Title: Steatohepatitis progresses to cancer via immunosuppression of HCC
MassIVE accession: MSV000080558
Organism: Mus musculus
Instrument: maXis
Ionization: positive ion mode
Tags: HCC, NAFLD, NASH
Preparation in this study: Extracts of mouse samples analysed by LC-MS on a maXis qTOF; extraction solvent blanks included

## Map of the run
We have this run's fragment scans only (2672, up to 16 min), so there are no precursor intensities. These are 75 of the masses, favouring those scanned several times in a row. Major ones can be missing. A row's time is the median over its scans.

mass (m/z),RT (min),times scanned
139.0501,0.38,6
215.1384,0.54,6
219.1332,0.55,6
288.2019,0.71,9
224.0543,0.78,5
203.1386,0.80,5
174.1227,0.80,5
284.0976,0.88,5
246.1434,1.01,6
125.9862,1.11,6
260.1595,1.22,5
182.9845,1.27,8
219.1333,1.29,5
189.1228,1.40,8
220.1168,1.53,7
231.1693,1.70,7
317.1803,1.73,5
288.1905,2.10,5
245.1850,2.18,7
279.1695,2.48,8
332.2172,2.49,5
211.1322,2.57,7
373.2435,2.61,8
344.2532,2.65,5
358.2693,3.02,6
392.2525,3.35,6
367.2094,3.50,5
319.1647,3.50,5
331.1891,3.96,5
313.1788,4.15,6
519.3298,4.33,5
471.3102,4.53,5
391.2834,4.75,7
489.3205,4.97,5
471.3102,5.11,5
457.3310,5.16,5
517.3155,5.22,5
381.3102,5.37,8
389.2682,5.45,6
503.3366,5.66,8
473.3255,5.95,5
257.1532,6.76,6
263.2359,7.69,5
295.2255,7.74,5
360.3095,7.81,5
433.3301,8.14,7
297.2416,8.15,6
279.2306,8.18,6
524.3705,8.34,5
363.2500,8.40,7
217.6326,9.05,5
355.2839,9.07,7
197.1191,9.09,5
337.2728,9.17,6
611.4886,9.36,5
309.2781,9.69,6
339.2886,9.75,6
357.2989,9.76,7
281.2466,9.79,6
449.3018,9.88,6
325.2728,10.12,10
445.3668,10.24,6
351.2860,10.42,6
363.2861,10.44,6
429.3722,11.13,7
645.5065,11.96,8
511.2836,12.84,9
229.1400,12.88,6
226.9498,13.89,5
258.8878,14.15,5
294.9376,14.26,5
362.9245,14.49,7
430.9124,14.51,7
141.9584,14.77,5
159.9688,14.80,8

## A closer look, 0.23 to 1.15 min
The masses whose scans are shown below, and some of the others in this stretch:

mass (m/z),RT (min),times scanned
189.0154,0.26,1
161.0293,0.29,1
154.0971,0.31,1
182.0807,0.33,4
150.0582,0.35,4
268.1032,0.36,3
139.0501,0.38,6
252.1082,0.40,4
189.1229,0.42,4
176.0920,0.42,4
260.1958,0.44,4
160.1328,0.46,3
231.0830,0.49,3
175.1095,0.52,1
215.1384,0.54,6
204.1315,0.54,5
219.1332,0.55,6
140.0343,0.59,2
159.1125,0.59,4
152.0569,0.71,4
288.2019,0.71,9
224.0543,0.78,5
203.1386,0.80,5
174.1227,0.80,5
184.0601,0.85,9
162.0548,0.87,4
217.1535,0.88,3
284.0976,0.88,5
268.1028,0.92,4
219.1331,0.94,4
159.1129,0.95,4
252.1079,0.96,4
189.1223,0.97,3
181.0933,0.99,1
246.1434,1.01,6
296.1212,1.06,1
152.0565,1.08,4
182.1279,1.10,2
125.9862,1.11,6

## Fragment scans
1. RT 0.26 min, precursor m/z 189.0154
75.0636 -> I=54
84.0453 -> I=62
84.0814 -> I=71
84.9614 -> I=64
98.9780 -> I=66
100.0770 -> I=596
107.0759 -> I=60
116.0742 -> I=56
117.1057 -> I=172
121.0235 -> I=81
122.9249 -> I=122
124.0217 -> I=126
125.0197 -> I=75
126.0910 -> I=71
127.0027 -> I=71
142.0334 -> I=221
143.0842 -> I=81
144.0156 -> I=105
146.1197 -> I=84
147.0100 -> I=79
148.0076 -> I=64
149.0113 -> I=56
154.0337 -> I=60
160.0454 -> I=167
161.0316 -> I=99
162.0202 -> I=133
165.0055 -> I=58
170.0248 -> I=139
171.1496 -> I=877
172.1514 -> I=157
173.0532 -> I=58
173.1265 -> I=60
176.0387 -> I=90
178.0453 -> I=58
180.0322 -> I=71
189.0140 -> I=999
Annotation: Low-mass fragments fit 127.0027 C5H3O4+. Formula: undetermined. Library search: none.

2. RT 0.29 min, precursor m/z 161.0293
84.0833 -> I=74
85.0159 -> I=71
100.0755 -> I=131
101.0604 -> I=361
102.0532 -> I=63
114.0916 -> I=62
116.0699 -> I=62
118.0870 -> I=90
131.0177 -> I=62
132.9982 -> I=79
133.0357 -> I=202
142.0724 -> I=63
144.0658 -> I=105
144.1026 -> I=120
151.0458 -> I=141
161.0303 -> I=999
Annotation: Precursor loses CO to 133.0357, C2H4 to 132.9982. Low-mass fragments fit 101.0604 C5H9O2+. Formula: undetermined. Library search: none.

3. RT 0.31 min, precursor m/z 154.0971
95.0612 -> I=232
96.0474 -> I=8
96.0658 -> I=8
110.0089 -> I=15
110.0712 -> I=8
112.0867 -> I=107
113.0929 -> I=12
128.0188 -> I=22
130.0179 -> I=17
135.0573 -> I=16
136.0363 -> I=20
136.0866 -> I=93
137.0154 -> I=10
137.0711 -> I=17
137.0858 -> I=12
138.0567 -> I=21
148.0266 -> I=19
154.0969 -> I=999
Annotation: Composition C7H12N3O+; not identified further. This scan alone may not settle the call.

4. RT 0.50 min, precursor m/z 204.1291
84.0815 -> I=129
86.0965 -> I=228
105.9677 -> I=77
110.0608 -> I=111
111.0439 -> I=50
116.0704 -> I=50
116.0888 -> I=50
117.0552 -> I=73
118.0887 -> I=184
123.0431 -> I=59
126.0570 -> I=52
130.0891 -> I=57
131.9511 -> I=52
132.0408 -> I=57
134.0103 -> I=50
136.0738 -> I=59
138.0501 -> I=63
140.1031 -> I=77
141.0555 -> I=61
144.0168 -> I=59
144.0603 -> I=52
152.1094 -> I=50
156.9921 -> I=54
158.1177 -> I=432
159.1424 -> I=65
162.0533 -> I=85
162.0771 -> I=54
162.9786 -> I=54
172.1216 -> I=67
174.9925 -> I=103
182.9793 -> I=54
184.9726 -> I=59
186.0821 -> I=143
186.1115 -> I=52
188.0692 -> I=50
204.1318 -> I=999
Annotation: Formula: undetermined. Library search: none.

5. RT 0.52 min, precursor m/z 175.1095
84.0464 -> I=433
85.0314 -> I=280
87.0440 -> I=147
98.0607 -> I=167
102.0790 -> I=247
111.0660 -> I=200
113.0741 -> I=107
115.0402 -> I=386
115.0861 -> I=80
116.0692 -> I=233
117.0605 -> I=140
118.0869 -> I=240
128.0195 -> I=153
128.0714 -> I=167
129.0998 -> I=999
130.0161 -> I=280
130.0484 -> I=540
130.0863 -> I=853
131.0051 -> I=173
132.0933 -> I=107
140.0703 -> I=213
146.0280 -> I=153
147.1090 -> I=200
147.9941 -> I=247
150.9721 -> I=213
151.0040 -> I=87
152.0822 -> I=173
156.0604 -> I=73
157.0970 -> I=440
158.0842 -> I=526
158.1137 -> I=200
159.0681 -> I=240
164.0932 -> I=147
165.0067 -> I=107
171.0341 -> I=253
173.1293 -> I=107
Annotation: Precursor loses NH3 to 158.0842, C3H9NO2 to 84.0464. Low-mass fragments fit 130.0863 C6H12NO2+, 118.0869 C5H12NO2+, 98.0607 C5H8NO+, 87.0440 C4H7O2+. Formula: undetermined. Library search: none.

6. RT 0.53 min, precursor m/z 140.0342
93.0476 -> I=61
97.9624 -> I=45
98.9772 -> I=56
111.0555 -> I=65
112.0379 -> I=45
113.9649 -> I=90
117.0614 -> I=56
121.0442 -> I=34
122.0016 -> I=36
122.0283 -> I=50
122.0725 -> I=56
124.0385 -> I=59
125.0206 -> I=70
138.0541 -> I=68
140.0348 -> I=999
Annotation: Composition C6H6NO3+; not identified further. This scan alone may not settle the call.

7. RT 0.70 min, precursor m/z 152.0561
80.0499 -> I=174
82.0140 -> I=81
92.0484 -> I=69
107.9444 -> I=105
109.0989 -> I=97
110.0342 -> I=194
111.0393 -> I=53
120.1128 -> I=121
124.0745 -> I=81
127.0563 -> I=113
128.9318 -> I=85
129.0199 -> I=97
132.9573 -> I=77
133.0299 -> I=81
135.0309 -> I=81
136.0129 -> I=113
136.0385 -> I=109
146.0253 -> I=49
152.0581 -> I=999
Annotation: Precursor loses NH3 to 135.0309. Low-mass fragments fit 110.0342 C4H4N3O+, 92.0484 C6H6N+. Formula: undetermined. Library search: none.

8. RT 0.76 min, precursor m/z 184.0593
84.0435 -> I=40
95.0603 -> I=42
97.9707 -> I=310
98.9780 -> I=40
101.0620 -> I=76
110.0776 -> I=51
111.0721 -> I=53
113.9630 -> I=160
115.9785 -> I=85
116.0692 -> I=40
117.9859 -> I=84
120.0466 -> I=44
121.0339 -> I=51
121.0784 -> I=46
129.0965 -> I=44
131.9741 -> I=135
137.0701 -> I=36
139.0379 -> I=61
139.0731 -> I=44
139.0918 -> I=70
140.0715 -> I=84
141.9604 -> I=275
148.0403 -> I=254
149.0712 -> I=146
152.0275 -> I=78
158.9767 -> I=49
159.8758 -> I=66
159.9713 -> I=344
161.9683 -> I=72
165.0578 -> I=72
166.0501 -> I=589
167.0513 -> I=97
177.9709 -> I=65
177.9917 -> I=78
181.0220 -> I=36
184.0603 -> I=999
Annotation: Ion formula probably C8H10NO4+.

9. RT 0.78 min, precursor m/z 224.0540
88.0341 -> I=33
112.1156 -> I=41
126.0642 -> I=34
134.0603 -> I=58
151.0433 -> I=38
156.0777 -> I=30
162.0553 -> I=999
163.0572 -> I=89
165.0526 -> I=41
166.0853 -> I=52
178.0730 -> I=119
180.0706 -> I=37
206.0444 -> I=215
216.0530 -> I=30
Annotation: C10H10NO5+; most likely C10H9NO5 as [M+H]+. No structure assigned. This scan alone may not settle the call.
Peaks: m/z 134.0603 C8H8NO+ loss of C2H2O4; m/z 162.0553 C9H8NO2+ loss of CH2O3; m/z 206.0444 C10H8NO4+ loss of H2O

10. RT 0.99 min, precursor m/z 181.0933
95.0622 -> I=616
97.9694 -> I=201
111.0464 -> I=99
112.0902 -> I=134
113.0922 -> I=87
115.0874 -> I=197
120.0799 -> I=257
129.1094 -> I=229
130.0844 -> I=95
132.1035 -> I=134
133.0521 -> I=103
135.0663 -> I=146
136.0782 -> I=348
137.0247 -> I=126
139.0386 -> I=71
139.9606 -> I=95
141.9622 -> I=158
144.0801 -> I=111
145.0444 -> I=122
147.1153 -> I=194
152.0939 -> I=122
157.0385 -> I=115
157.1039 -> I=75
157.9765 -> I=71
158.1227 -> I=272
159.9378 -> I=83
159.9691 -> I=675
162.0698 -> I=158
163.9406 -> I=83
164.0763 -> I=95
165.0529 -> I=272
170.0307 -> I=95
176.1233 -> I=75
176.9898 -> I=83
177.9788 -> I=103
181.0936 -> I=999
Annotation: Ion formula probably C7H14N2NaO2+. Another ion of the same compound would help confirm this. Some main peaks are unassigned, so the spectrum may be mixed.

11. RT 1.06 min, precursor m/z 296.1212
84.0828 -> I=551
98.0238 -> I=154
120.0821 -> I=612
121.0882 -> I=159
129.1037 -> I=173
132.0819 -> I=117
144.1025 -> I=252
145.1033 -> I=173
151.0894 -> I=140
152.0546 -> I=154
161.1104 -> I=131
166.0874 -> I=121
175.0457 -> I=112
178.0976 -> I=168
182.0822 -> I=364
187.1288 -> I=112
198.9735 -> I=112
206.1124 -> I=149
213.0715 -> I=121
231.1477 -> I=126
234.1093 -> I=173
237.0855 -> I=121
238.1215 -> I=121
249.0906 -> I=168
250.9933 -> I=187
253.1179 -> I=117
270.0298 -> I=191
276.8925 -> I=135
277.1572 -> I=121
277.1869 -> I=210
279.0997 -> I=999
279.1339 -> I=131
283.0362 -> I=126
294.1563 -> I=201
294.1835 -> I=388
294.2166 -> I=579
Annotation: Low-mass fragments fit 144.1025 C7H14NO2+, 98.0238 C4H4NO2+. Formula: undetermined. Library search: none.

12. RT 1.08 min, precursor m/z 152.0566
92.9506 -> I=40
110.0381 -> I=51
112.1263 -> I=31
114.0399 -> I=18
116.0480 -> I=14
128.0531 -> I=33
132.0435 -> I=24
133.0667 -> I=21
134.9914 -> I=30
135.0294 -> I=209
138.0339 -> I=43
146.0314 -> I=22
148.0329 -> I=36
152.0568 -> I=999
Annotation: Composition C5H6N5O+; not identified further.

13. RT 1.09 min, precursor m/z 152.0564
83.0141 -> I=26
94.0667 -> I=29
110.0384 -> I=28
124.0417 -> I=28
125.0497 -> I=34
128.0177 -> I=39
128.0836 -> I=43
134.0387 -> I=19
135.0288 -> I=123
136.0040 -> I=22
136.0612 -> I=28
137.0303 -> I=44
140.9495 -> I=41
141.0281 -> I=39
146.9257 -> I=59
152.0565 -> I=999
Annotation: Composition C5H6N5O+; not identified further. This scan alone may not settle the call.

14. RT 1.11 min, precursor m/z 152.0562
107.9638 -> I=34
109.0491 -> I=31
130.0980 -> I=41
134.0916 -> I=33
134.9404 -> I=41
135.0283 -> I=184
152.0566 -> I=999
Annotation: Ion formula probably C5H6N5O+.

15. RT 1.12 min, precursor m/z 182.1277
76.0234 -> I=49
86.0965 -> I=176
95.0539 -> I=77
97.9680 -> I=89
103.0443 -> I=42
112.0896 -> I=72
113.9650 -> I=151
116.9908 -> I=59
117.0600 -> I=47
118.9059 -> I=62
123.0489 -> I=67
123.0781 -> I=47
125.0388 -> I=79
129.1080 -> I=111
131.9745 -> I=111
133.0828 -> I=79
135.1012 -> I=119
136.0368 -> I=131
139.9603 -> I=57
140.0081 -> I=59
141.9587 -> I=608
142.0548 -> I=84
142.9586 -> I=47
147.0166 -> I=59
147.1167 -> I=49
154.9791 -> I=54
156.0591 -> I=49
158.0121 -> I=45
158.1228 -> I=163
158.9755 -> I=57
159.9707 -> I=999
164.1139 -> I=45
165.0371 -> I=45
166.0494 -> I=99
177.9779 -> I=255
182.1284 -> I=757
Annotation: Low-mass fragments fit 135.1012 C6H15O3+, 86.0965 C5H12N+. Formula: undetermined. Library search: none.

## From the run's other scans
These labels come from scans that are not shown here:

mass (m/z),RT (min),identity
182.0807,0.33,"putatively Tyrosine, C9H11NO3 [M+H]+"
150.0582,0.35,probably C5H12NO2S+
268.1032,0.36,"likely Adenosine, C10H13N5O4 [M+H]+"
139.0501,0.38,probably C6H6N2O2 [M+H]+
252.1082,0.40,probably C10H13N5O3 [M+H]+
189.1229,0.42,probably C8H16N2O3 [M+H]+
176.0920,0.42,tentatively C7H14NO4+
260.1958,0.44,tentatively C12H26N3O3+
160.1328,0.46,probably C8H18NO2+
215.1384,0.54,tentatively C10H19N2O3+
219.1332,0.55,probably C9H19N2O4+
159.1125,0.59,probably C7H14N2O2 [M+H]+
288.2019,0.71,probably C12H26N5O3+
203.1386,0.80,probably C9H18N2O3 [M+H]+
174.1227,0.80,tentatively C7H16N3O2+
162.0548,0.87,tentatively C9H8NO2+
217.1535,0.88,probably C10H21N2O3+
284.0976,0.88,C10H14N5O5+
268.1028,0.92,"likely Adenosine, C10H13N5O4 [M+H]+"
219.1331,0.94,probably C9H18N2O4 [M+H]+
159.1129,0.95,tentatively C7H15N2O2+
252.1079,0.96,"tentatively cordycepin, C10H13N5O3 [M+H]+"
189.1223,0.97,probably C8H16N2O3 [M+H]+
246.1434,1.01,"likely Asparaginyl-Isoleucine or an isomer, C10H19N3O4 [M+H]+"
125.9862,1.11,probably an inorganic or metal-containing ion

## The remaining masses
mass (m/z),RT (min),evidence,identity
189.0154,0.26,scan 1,no label
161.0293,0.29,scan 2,no label
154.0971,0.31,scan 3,probably C7H12N3O+
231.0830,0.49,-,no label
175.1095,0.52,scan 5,no label
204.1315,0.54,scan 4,no label
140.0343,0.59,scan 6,probably C6H6NO3+
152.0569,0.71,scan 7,no label
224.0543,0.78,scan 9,probably C10H9NO5 [M+H]+
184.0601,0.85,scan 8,tentatively C8H10NO4+
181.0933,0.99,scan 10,tentatively C7H14N2NaO2+ (the spectrum may be mixed)
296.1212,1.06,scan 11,no label
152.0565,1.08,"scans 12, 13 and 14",probably C5H6N5O+
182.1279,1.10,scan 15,no label